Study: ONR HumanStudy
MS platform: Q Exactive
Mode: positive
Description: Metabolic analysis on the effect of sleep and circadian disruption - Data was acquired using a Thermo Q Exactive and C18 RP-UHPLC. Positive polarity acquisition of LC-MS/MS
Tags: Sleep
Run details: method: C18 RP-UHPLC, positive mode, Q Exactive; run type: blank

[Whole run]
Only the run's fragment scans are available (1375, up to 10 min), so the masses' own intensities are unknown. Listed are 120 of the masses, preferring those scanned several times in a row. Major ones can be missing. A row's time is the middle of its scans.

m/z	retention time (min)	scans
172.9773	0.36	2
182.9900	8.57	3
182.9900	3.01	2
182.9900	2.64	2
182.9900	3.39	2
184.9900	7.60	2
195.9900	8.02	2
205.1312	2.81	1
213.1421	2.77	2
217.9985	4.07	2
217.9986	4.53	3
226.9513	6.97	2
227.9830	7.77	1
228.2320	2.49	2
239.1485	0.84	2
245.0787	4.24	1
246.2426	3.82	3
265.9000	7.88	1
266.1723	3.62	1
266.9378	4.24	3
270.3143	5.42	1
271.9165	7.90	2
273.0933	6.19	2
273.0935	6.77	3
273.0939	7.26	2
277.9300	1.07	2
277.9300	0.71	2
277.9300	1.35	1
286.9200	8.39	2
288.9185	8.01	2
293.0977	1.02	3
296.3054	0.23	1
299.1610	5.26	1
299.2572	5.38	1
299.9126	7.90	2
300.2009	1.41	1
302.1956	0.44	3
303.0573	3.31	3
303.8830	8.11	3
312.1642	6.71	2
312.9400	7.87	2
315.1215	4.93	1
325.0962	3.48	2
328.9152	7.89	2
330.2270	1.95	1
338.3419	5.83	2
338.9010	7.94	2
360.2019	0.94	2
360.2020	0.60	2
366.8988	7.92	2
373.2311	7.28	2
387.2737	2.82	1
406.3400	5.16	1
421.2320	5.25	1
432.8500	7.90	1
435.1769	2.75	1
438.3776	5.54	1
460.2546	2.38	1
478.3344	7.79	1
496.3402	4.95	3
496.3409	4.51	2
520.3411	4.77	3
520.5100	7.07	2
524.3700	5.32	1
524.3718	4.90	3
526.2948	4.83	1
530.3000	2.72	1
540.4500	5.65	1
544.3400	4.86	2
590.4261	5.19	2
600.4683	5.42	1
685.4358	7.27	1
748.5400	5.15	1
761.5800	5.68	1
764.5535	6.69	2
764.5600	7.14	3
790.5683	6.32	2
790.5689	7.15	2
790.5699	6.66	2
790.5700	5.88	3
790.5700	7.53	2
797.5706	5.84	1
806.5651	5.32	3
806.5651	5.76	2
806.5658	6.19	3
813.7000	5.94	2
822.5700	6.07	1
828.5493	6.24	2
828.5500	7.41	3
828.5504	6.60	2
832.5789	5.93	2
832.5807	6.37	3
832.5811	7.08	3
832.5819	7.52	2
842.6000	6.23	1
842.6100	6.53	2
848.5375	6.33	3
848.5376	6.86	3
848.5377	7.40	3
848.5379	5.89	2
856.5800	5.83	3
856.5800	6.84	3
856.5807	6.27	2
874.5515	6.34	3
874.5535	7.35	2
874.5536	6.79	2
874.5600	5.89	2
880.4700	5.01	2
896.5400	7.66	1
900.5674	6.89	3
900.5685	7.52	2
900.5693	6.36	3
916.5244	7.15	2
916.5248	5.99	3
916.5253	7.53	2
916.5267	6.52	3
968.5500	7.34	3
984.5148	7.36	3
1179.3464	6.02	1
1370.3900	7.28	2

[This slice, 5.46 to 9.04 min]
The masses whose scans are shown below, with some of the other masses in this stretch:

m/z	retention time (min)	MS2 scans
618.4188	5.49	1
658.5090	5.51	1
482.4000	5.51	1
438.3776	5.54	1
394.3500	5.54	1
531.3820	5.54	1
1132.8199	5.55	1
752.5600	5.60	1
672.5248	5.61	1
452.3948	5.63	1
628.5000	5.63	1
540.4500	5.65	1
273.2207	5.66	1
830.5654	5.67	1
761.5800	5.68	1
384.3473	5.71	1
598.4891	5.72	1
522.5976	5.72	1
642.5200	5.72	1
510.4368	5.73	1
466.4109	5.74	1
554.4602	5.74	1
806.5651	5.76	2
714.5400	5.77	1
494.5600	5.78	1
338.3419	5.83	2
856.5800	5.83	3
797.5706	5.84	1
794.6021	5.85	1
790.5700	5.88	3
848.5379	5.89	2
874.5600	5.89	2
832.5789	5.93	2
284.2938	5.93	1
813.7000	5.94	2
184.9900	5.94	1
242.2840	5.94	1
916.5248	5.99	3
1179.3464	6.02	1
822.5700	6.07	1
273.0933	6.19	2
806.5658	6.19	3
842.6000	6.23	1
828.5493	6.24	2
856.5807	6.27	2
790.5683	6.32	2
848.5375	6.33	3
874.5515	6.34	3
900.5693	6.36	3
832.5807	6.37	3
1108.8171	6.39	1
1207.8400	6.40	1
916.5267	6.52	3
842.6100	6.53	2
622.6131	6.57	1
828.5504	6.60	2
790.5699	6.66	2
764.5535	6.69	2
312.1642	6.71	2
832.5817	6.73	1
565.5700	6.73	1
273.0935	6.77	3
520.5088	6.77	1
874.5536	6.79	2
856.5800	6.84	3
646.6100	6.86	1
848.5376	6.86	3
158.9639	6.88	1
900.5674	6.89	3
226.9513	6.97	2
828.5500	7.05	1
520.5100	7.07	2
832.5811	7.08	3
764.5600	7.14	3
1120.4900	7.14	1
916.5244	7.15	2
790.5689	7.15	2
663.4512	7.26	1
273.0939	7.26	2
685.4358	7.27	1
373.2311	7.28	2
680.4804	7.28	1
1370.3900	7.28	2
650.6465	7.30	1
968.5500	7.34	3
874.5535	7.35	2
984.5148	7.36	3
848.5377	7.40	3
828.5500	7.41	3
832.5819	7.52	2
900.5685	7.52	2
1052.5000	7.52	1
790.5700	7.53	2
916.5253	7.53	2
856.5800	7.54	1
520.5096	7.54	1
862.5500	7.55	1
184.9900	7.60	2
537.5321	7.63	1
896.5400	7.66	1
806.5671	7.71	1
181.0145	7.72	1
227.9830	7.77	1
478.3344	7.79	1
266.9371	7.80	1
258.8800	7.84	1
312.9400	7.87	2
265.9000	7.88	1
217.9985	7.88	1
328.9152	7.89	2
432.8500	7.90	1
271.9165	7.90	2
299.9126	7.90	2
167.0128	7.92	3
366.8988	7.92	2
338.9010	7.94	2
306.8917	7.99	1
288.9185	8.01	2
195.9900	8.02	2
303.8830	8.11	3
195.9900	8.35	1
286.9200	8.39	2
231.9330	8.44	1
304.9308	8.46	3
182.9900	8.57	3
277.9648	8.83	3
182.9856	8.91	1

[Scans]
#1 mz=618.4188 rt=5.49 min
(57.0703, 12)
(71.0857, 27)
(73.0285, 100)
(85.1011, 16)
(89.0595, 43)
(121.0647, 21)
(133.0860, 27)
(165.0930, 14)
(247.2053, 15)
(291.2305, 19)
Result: Ion formula probably C32H60NO10+.
Assigned peaks: 291.2305 = C19H31O2+; 247.2053 = C17H27O+; 133.0860 = C6H13O3+; 121.0647 = C8H9O+; 89.0595 = C4H9O2+; 85.1011 = C6H13+; 73.0285 = C3H5O2+; 71.0857 = C5H11+; 57.0703 = C4H9+

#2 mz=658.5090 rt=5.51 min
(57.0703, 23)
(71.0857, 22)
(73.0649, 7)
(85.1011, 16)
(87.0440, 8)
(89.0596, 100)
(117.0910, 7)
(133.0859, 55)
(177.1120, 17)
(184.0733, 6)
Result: Tentatively C13-Alcohol-10-ethoxylate, CCCCCCCCCCCCCOCCOCCOCCOCCOCCOCCOCCOCCOCCOCCO or a related isomer (C33H68O11, [M+NH4]+). Class: Organooxygen compounds.
Assigned peaks: 177.1120 = C8H17O4+; 133.0859 = C6H13O3+; 117.0910 = C6H13O2+; 89.0596 = C4H9O2+; 87.0440 = C4H7O2+; 85.1011 = C6H13+; 73.0649 = C4H9O+; 71.0857 = C5H11+; 57.0703 = C4H9+
Chance of each structure for C33H68O11 [M+NH4]+: C13-Alcohol-10-ethoxylate, CCCCCCCCCCCCCOCCOCCOCCOCCOCCOCCOCCOCCOCCOCCO, p=38%; CC(C)CCCCCCCCCCOCCOCCOCCOCCOCCOCCOCCOCCOCCOCCO, p=4%; something else, p=58%

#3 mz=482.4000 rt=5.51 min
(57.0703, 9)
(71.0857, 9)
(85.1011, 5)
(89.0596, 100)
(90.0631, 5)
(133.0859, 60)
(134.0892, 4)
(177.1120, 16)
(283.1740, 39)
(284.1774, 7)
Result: Likely formula C25H52O7 ([M+NH4]+, ion C25H56NO7+).
Assigned peaks: 283.1740 = C12H27O7+; 85.1011 = C6H13+; 71.0857 = C5H11+; 57.0703 = C4H9+
Chance of each structure for C25H52O7 [M+NH4]+: CCCCCCCCCCCCCOCCOCCOCCOCCOCCOCCO, p=13%; CCCCCCCCCCCC(C)OCCOCCOCCOCCOCCOCCO (in silico), p=7%; something else, p=80%

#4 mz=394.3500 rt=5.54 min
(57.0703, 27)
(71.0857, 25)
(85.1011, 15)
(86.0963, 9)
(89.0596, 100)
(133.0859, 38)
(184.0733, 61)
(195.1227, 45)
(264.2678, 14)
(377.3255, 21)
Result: Losses from the precursor: NH3 to 377.3255. No formula scored well. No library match.

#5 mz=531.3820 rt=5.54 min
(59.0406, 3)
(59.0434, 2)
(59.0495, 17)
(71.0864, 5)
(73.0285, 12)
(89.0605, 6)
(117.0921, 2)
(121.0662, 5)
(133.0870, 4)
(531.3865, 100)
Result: Tentatively CCCCCCCCCCCCCOCCOCCOCCOCCOCCOCCOCCO or a related isomer (C27H56O8, [M+Na]+). Class: Organooxygen compounds. Another ion of the same compound would help confirm this.
Assigned peaks: 531.3865 = precursor; 121.0662 = C8H9O+; 117.0921 = C6H13O2+; 73.0285 = C3H5O2+; 71.0864 = C5H11+; 59.0495 = C3H7O+

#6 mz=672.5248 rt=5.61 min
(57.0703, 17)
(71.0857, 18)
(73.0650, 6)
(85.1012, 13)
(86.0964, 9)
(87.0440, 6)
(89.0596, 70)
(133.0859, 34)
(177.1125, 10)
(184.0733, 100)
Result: No formula scored well. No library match.

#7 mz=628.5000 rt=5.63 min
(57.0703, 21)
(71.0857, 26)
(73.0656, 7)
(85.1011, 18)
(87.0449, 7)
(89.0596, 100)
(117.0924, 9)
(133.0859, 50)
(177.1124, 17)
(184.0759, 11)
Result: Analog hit: Polidocanol | CCCCCCCCCCCCOCCOCCOCCOCCOCCOCCOCCOCCOCCO | [M+NH4]+ | delta +28.0313 | +C2H4. So [M+NH4]+ of C32H66O10. Most simply C2H4 more (chain two carbons longer, or two methyls), position undetermined. The formula is firmer than the structure.
Assigned peaks: 177.1124 = C8H17O4+; 133.0859 = C6H13O3+; 117.0924 = C6H13O2+; 89.0596 = C4H9O2+; 87.0449 = C4H7O2+; 85.1011 = C6H13+; 73.0656 = C4H9O+; 71.0857 = C5H11+; 57.0703 = C4H9+

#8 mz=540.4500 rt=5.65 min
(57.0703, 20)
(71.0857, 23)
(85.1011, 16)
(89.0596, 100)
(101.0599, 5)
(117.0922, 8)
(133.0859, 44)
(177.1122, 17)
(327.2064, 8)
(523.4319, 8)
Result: Likely formula C28H58O8 ([M+NH4]+, ion C28H62NO8+). Class: Organooxygen compounds.
Assigned peaks: 117.0922 = C6H13O2+; 101.0599 = C5H9O2+; 85.1011 = C6H13+; 71.0857 = C5H11+; 57.0703 = C4H9+
Chance of each structure for C28H58O8 [M+NH4]+: CCCCCCCCCCCCCCOCCOCCOCCOCCOCCOCCOCCO, p=48%; something else, p=52%

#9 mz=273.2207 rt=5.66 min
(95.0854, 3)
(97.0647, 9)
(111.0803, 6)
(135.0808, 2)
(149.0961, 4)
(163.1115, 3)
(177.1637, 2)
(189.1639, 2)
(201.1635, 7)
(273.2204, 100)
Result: Likely formula C19H28O ([M+H]+, ion C19H29O+).
Assigned peaks: 273.2204 = precursor; 201.1635 = C15H21+ loss of C4H8O; 189.1639 = C14H21+ loss of C5H8O; 177.1637 = C13H21+ loss of C6H8O; 163.1115 = C11H15O+; 149.0961 = C10H13O+; 135.0808 = C9H11O+; 111.0803 = C7H11O+; 97.0647 = C6H9O+; 95.0854 = C7H11+

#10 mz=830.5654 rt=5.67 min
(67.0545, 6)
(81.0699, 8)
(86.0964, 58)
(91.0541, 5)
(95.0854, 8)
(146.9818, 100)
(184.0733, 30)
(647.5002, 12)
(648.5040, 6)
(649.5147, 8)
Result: Likely formula C46H82NO8P ([M+Na]+, ion C46H82NNaO8P+). Class: Glycerophospholipids.
Assigned peaks: 146.9818 = C2H5NaO4P+; 95.0854 = C7H11+; 91.0541 = C7H7+; 86.0964 = C5H12N+; 81.0699 = C6H9+; 67.0545 = C5H7+

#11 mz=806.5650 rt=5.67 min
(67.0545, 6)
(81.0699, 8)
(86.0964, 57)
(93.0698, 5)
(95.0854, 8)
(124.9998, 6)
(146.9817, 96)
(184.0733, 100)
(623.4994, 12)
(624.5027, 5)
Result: Ion formula probably C44H82NNaO8P+. Class: Glycerophospholipids. A better scan would help confirm this.
Assigned peaks: 146.9817 = C2H5NaO4P+; 95.0854 = C7H11+; 93.0698 = C7H9+; 86.0964 = C5H12N+; 81.0699 = C6H9+; 67.0545 = C5H7+

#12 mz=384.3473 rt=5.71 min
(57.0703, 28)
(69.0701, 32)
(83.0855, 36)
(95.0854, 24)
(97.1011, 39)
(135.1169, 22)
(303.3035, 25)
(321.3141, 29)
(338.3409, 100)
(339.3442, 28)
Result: Likely formula C23H45NO3 ([M+H]+, ion C23H46NO3+).
Assigned peaks: 338.3409 = C22H44NO+ loss of CH2O2; 321.3141 = C22H41O+ loss of CH5NO2; 303.3035 = C22H39+; 135.1169 = C10H15+; 97.1011 = C7H13+; 95.0854 = C7H11+; 83.0855 = C6H11+; 69.0701 = C5H9+; 57.0703 = C4H9+

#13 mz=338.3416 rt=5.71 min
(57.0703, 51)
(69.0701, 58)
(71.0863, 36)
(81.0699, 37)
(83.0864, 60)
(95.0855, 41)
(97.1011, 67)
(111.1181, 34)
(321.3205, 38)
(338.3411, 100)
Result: Composition C22H44NO+; not identified further. Class: Fatty Acyls.
Assigned peaks: 338.3411 = precursor; 111.1181 = C8H15+; 97.1011 = C7H13+; 95.0855 = C7H11+; 83.0864 = C6H11+; 81.0699 = C6H9+; 71.0863 = C5H11+; 69.0701 = C5H9+; 57.0703 = C4H9+

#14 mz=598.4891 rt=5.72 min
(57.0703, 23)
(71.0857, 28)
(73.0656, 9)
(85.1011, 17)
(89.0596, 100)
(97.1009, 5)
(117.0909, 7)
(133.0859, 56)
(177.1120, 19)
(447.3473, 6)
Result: Tentatively CCCCCCCCCCCCCCCOCCOCCOCCOCCOCCOCCOCCOCCO or a related isomer (C31H64O9, [M+NH4]+). Class: Organooxygen compounds.
Assigned peaks: 117.0909 = C6H13O2+; 97.1009 = C7H13+; 85.1011 = C6H13+; 73.0656 = C4H9O+; 71.0857 = C5H11+; 57.0703 = C4H9+

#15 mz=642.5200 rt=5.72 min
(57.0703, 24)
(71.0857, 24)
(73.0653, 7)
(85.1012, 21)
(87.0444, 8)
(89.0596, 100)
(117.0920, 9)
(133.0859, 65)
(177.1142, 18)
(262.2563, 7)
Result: Likely formula C33H68O10 ([M+NH4]+, ion C33H72NO10+). Class: Organooxygen compounds.
Assigned peaks: 133.0859 = C6H13O3+; 117.0920 = C6H13O2+; 89.0596 = C4H9O2+; 87.0444 = C4H7O2+; 85.1012 = C6H13+; 73.0653 = C4H9O+; 71.0857 = C5H11+; 57.0703 = C4H9+

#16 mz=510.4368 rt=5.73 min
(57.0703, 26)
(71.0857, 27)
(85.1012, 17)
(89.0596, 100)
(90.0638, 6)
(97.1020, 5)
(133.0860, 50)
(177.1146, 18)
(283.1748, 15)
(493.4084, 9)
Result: Tentatively CCCCCCCCCCCCCCCOCCOCCOCCOCCOCCOCCO or a related isomer (C27H56O7, [M+NH4]+). Class: Organooxygen compounds.
Assigned peaks: 493.4084 = C27H57O7+ loss of NH3; 283.1748 = C12H27O7+; 97.1020 = C7H13+; 85.1012 = C6H13+; 71.0857 = C5H11+; 57.0703 = C4H9+

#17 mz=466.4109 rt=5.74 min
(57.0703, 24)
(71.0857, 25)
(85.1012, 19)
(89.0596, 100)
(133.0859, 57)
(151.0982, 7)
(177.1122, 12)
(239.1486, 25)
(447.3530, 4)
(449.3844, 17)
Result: Tentatively CCCCCCCCCCCCCCCOCCOCCOCCOCCOCCO or a related isomer (C25H52O6, [M+NH4]+). Class: Organooxygen compounds.
Assigned peaks: 449.3844 = C25H53O6+ loss of NH3; 239.1486 = C10H23O6+; 85.1012 = C6H13+; 71.0857 = C5H11+; 57.0703 = C4H9+

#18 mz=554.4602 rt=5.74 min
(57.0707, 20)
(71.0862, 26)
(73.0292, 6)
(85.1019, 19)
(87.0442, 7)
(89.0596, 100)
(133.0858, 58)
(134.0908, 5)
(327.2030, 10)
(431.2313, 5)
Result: Tentatively CCCCCCCCCCCCCCCOCCOCCOCCOCCOCCOCCOCCO or a related isomer (C29H60O8, [M+NH4]+). Class: Organooxygen compounds.
Assigned peaks: 327.2030 = C14H31O8+; 87.0442 = C4H7O2+; 85.1019 = C6H13+; 73.0292 = C3H5O2+; 71.0862 = C5H11+; 57.0707 = C4H9+

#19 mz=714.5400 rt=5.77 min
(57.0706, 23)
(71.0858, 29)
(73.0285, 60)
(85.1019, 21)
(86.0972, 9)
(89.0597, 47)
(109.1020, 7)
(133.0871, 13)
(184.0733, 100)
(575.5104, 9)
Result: ether phosphatidylcholine; PC O-32:3; C40H76NO7P; [M+H]+.
Assigned peaks: 184.0733 = C5H15NO4P+; 109.1020 = C8H13+; 86.0972 = C5H12N+; 85.1019 = C6H13+; 73.0285 = C3H5O2+; 71.0858 = C5H11+; 57.0706 = C4H9+

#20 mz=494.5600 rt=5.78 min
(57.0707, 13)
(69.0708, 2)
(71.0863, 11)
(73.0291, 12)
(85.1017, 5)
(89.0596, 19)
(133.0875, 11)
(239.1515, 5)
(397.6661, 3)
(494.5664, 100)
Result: No formula scored well. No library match.

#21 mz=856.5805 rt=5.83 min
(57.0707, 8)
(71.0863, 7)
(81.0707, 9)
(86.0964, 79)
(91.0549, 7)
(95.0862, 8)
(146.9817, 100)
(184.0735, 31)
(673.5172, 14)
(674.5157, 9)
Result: Tentatively the lipid PC 40:6 (C48H84NO8P, [M+Na]+).
Assigned peaks: 146.9817 = C2H5NaO4P+; 95.0862 = C7H11+; 91.0549 = C7H7+; 86.0964 = C5H12N+; 81.0707 = C6H9+; 71.0863 = C5H11+; 57.0707 = C4H9+

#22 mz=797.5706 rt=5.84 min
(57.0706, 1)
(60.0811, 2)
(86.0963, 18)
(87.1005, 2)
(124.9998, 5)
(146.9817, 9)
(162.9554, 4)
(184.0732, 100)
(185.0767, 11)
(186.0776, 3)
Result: Likely the lipid PC 36:5 (C44H78NO8P, [M+NH4]+).
Assigned peaks: 184.0732 = C5H15NO4P+; 124.9998 = C2H6O4P+; 86.0963 = C5H12N+

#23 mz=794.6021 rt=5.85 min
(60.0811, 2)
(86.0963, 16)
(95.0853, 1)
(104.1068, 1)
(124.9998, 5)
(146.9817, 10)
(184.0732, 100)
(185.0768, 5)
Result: Likely formula C46H84NO7P ([M+H]+, ion C46H85NO7P+). Class: Glycerophospholipids.
Assigned peaks: 184.0732 = C5H15NO4P+; 124.9998 = C2H6O4P+; 86.0963 = C5H12N+

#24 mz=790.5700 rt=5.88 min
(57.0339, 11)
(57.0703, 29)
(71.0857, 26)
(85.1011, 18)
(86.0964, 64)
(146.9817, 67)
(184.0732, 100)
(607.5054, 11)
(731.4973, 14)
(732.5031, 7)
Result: Composition C44H82NNaO7P+; not identified further. Class: Glycerophospholipids.
Assigned peaks: 731.4973 = C41H73NaO7P+ loss of C3H9N; 146.9817 = C2H5NaO4P+; 86.0964 = C5H12N+; 85.1011 = C6H13+; 71.0857 = C5H11+; 57.0703 = C4H9+; 57.0339 = C3H5O+

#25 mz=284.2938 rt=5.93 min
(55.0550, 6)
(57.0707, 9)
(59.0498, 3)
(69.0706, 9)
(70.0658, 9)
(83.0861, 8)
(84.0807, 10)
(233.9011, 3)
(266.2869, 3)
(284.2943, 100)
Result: Likely formula C18H37NO ([M+H]+, ion C18H38NO+).
Assigned peaks: 284.2943 = precursor; 84.0807 = C5H10N+; 83.0861 = C6H11+; 70.0658 = C4H8N+; 69.0706 = C5H9+; 59.0498 = C3H7O+; 57.0707 = C4H9+; 55.0550 = C4H7+
Chance of each structure for C18H37NO [M+H]+: N-octadecylidenehydroxylamine, CCCCCCCCCCCCCCCCCC=NO, p=18%; something else, p=82%

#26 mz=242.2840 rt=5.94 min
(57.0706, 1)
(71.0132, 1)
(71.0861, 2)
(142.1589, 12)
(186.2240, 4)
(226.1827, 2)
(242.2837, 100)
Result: Composition C16H36N+; not identified further. Class: Organonitrogen compounds.
Assigned peaks: 242.2837 = precursor; 142.1589 = C9H20N+; 71.0861 = C5H11+; 57.0706 = C4H9+

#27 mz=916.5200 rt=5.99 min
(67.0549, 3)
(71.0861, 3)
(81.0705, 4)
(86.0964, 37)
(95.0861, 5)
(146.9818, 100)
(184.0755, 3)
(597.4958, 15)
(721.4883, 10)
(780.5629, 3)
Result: No formula scored well. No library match.

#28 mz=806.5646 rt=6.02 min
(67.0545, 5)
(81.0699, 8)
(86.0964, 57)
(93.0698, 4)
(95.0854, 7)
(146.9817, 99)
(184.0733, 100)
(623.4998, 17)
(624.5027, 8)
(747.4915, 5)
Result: Ion formula probably C44H82NNaO8P+. Class: Glycerophospholipids. A better scan would help confirm this.
Assigned peaks: 747.4915 = C41H73NaO8P+ loss of C3H9N; 146.9817 = C2H5NaO4P+; 95.0854 = C7H11+; 93.0698 = C7H9+; 86.0964 = C5H12N+; 81.0699 = C6H9+; 67.0545 = C5H7+

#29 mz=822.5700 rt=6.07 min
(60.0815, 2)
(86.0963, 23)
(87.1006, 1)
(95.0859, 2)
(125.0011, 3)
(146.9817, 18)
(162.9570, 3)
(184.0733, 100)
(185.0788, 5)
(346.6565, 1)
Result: Ion formula probably C44H82NNaO9P+. Another ion of the same compound would help confirm this.
Assigned peaks: 146.9817 = C2H5NaO4P+; 86.0963 = C5H12N+

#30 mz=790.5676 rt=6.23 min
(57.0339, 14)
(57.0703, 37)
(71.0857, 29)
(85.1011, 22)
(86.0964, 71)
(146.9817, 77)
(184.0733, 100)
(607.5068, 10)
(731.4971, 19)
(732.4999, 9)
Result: Composition C44H82NNaO7P+; not identified further. Class: Glycerophospholipids.
Assigned peaks: 731.4971 = C41H73NaO7P+ loss of C3H9N; 146.9817 = C2H5NaO4P+; 86.0964 = C5H12N+; 85.1011 = C6H13+; 71.0857 = C5H11+; 57.0703 = C4H9+; 57.0339 = C3H5O+

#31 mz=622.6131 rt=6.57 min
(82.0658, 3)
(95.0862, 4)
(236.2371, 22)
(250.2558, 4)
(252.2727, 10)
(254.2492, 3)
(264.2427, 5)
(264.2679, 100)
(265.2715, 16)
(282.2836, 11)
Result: Likely formula C40H79NO3 ([M+H]+, ion C40H80NO3+). Class: Sphingolipids.
Assigned peaks: 264.2679 = C18H34N+; 236.2371 = C16H30N+

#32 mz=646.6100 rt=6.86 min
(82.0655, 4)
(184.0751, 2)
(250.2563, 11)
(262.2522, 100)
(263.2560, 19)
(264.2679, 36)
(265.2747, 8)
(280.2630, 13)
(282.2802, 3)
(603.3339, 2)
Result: Lipid: Cer 42:3;O2 (C42H79NO3, [M+H]+). Only the total of carbons and double bonds is known.
Assigned peaks: 280.2630 = C18H34NO+; 264.2679 = C18H34N+; 262.2522 = C18H32N+

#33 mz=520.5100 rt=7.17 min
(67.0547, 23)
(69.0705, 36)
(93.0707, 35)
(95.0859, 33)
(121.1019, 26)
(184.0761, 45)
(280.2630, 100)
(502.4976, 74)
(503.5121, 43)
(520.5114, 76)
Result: Formula only (level 4): ion C34H66NO2+; adduct uncertain.
Assigned peaks: 520.5114 = precursor; 502.4976 = C34H64NO+ loss of H2O; 280.2630 = C18H34NO+; 121.1019 = C9H13+; 95.0859 = C7H11+; 93.0707 = C7H9+; 69.0705 = C5H9+; 67.0547 = C5H7+

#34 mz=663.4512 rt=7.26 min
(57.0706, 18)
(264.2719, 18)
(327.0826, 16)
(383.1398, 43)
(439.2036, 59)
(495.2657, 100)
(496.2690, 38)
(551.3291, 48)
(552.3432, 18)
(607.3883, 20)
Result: Level 3: C42H63O4P | [M+H]+ | Tris(2,4-di-tert-butylphenyl)phosphate or isomer | CC(C)(C)c1ccc(OP(=O)(Oc2ccc(C(C)(C)C)cc2C(C)(C)C)Oc2ccc(C(C)(C)C)cc2C(C)(C)C)c(C(C)(C)C)c1. (Organic acids and derivatives / Organic phosphoric acids and derivatives).
Assigned peaks: 607.3883 = C38H56O4P+ loss of C4H8; 551.3291 = C34H48O4P+; 495.2657 = C30H40O4P+; 439.2036 = C26H32O4P+; 383.1398 = C22H24O4P+

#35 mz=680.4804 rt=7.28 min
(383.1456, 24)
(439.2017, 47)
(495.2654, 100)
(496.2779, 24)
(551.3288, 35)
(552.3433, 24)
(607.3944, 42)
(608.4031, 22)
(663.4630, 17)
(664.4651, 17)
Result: Elutes with scan 34, and together they fit one molecule, C42H63O4P, as [M+H]+ there and [M+NH4]+ here. Likely Tris(2,4-di-tert-butylphenyl)phosphate, CC(C)(C)c1ccc(OP(=O)(Oc2ccc(C(C)(C)C)cc2C(C)(C)C)Oc2ccc(C(C)(C)C)cc2C(C)(C)C)c(C(C)(C)C)c1 (C42H63O4P, [M+NH4]+). Class: Organic phosphoric acids and derivatives.
Assigned peaks: 607.3944 = C38H56O4P+ loss of C4H11N; 551.3288 = C34H48O4P+; 495.2654 = C30H40O4P+; 439.2017 = C26H32O4P+
Chance of each structure for C42H63O4P [M+NH4]+: Tris(2,4-di-tert-butylphenyl)phosphate, CC(C)(C)c1ccc(OP(=O)(Oc2ccc(C(C)(C)C)cc2C(C)(C)C)Oc2ccc(C(C)(C)C)cc2C(C)(C)C)c(C(C)(C)C)c1, p=84%; something else, p=16%

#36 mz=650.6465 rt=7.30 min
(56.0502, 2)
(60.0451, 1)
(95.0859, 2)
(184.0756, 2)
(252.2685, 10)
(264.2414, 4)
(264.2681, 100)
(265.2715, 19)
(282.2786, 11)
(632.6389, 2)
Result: Lipid: Cer 18:1;O2/24:0 (C42H83NO3, [M+H]+). Double-bond positions are not determined.
Assigned peaks: 282.2786 = C18H36NO+; 264.2681 = C18H34N+; 252.2685 = C17H34N+

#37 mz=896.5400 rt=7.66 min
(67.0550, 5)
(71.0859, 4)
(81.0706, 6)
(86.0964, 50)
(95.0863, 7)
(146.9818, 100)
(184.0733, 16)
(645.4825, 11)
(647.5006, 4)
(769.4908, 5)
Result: No formula scored well. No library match.

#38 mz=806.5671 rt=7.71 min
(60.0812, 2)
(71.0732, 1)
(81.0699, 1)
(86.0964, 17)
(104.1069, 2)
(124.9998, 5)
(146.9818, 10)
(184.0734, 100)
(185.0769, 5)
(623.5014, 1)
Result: Lipid PC 38:6 (C46H80NO8P, [M+H]+); chains and positions are not fixed.
Assigned peaks: 184.0734 = C5H15NO4P+; 124.9998 = C2H6O4P+; 86.0964 = C5H12N+

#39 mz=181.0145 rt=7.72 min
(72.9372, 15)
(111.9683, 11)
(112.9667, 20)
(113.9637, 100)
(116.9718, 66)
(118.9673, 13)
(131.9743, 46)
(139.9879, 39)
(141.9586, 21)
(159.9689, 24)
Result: Reads as inorganic or metal-containing ion.

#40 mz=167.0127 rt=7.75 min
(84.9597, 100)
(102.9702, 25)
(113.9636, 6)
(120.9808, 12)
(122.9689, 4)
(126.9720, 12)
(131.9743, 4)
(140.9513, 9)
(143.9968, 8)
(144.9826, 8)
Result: Reads as inorganic or metal-containing ion.

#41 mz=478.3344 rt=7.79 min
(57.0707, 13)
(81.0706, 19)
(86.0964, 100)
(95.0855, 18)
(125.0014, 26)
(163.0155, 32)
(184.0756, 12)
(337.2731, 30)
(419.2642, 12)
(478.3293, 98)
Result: Tentatively the lipid LPC 16:0 (C24H50NO7P, [M+H-H2O]+).
Assigned peaks: 478.3293 = precursor; 337.2731 = C21H37O3+; 184.0756 = C12H10NO+; 163.0155 = C5H8O4P+; 95.0855 = C7H11+; 86.0964 = C5H12N+; 81.0706 = C6H9+; 57.0707 = C4H9+

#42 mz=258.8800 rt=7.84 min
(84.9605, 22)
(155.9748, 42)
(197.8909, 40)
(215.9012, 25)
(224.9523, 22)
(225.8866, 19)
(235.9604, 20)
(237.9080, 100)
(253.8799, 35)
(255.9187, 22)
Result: Reads as inorganic or metal-containing ion.

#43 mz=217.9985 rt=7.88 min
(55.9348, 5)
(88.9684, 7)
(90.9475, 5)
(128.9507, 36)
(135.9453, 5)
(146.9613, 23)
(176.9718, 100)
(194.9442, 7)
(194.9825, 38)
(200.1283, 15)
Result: Reads as inorganic or metal-containing ion.

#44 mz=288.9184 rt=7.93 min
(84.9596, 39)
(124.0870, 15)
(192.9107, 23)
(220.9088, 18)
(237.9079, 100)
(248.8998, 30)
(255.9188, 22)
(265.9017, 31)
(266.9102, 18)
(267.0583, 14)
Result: Reads as inorganic or metal-containing ion.

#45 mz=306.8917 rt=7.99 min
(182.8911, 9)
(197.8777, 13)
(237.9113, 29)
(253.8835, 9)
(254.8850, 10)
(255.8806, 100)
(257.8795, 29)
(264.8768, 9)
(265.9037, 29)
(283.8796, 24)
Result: Reads as inorganic or metal-containing ion.

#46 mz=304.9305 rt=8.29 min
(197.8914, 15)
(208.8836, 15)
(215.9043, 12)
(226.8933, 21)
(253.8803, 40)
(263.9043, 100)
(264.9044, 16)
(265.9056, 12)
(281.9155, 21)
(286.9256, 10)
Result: Reads as inorganic or metal-containing ion.

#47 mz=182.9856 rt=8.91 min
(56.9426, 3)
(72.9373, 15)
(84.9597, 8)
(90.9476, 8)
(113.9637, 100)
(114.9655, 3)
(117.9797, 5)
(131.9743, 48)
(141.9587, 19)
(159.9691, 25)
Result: Reads as inorganic or metal-containing ion.

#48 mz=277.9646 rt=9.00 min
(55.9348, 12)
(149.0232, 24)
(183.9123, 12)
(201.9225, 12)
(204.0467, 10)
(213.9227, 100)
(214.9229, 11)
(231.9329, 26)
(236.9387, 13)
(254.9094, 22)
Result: Reads as inorganic or metal-containing ion.

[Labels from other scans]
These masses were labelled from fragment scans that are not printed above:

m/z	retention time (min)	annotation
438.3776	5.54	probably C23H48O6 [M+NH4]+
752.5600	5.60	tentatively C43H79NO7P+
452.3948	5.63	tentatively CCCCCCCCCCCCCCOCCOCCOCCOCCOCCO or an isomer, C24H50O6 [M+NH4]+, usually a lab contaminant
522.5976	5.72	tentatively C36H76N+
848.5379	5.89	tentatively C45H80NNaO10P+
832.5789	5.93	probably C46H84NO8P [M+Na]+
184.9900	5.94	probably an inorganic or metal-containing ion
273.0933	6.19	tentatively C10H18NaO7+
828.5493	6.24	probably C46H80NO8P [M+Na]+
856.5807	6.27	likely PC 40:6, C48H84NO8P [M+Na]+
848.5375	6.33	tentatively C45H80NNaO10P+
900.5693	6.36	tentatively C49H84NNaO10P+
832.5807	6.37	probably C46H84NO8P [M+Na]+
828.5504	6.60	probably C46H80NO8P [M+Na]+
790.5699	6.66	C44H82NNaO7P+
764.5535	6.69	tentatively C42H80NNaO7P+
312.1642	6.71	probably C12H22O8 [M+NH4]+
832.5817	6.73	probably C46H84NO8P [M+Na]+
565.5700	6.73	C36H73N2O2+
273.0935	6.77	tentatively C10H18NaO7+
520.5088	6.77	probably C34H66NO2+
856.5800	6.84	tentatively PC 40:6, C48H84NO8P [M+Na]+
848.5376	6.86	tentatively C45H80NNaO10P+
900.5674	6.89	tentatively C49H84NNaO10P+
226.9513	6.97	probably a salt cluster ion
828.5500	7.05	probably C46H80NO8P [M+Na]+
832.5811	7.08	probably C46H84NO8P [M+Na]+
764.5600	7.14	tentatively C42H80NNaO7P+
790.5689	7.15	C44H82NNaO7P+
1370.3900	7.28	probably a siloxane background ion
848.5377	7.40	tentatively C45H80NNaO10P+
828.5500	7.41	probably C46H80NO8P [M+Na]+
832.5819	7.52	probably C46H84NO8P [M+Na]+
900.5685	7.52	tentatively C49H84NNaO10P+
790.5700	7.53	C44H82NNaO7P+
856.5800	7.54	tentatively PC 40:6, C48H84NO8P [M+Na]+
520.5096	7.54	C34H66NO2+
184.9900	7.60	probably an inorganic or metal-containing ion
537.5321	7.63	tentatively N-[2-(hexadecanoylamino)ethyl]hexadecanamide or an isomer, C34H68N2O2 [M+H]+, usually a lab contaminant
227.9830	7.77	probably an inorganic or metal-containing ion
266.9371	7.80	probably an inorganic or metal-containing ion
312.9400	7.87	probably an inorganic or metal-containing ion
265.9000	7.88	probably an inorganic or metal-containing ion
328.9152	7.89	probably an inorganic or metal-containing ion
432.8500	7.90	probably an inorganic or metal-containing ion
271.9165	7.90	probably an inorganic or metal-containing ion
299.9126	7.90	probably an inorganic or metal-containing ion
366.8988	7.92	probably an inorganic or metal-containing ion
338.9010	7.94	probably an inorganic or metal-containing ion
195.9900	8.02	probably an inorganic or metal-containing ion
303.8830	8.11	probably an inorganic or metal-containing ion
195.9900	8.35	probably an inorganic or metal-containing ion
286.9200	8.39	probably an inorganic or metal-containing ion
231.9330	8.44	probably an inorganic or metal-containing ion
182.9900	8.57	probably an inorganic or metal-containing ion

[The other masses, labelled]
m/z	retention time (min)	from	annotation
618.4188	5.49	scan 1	tentatively C32H60NO10+
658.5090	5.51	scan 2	tentatively C13-Alcohol-10-ethoxylate or an isomer, C33H68O11 [M+NH4]+, usually a lab contaminant
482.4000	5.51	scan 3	probably C25H52O7 [M+NH4]+
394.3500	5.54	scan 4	unlabelled
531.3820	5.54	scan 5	tentatively CCCCCCCCCCCCCOCCOCCOCCOCCOCCOCCOCCO or an isomer, C27H56O8 [M+Na]+, usually a lab contaminant
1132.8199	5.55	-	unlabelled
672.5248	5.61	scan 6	unlabelled
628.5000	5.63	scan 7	probably C32H66O10 [M+NH4]+
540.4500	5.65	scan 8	probably C28H58O8 [M+NH4]+
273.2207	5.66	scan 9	probably C19H28O [M+H]+
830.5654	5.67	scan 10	probably C46H82NO8P [M+Na]+
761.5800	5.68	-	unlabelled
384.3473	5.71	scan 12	probably C23H45NO3 [M+H]+
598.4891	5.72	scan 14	tentatively CCCCCCCCCCCCCCCOCCOCCOCCOCCOCCOCCOCCOCCO or an isomer, C31H64O9 [M+NH4]+, usually a lab contaminant
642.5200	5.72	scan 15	probably C33H68O10 [M+NH4]+, in a PEG-type series, so probably a contaminant
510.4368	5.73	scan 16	tentatively CCCCCCCCCCCCCCCOCCOCCOCCOCCOCCOCCO or an isomer, C27H56O7 [M+NH4]+, usually a lab contaminant
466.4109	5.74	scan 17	tentatively CCCCCCCCCCCCCCCOCCOCCOCCOCCOCCO or an isomer, C25H52O6 [M+NH4]+, usually a lab contaminant
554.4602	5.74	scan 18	tentatively CCCCCCCCCCCCCCCOCCOCCOCCOCCOCCOCCOCCO or an isomer, C29H60O8 [M+NH4]+, usually a lab contaminant
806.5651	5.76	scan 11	tentatively C44H82NNaO8P+
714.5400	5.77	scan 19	PC O-32:3, C40H76NO7P [M+H]+
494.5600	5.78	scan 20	unlabelled
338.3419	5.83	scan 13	C22H44NO+
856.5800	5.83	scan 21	tentatively PC 40:6, C48H84NO8P [M+Na]+
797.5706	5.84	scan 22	likely PC 36:5, C44H78NO8P [M+NH4]+
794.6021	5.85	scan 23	probably C46H84NO7P [M+H]+
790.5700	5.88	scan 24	C44H82NNaO7P+
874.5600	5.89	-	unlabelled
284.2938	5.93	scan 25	probably C18H37NO [M+H]+
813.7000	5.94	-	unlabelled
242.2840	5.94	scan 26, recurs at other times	C16H36N+ (perhaps background, or a peak's tail)
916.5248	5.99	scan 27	unlabelled
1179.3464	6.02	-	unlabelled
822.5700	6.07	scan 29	tentatively C44H82NNaO9P+
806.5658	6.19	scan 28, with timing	tentatively C44H82NNaO8P+, though it may just be [M+H]+ of the molecule that gives 828.5493 (C46H80NO8P)
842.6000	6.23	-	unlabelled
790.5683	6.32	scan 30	C44H82NNaO7P+
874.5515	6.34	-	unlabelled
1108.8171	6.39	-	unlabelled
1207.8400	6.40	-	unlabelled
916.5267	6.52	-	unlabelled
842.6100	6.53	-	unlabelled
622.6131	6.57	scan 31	probably C40H79NO3 [M+H]+
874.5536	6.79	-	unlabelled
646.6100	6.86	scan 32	Cer 42:3;O2, C42H79NO3 [M+H]+
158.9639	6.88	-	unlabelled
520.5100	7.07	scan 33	C34H66NO2+
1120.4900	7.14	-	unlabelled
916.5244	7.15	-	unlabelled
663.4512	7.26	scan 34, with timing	probably [M+H]+ of the molecule that gives 680.4804 (likely Tris(2,4-di-tert-butylphenyl)phosphate), usually a lab contaminant
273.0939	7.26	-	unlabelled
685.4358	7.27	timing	probably [M+Na]+ of the molecule that gives 680.4804 (likely Tris(2,4-di-tert-butylphenyl)phosphate), usually a lab contaminant
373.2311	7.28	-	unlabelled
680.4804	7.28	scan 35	likely Tris(2,4-di-tert-butylphenyl)phosphate, C42H63O4P [M+NH4]+, usually a lab contaminant
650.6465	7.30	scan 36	Cer 18:1;O2/24:0, C42H83NO3 [M+H]+
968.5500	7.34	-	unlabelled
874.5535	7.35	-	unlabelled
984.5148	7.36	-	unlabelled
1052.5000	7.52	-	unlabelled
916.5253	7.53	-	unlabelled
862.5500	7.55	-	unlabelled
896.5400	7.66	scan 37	unlabelled
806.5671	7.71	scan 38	PC 38:6, C46H80NO8P [M+H]+
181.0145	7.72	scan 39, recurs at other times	probably an inorganic or metal-containing ion (perhaps background, or a peak's tail)
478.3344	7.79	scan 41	tentatively LPC 16:0, C24H50NO7P [M+H-H2O]+
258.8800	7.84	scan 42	probably an inorganic or metal-containing ion
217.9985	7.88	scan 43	probably an inorganic or metal-containing ion
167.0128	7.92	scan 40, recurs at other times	probably an inorganic or metal-containing ion (perhaps background, or a peak's tail)
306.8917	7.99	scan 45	probably an inorganic or metal-containing ion
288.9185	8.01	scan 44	probably an inorganic or metal-containing ion
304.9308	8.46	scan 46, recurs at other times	probably an inorganic or metal-containing ion (perhaps background, or a peak's tail)
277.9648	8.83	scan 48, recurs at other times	probably an inorganic or metal-containing ion (perhaps background, or a peak's tail)
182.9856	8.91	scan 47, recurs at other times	probably an inorganic or metal-containing ion (perhaps background, or a peak's tail)

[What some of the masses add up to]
- At 7.28 min, 3 masses probably come from one molecule, likely Tris(2,4-di-tert-butylphenyl)phosphate (C42H63O4P), usually a lab contaminant: 680.4804 [M+NH4]+, 663.4512 [M+H]+ and 685.4358 [M+Na]+.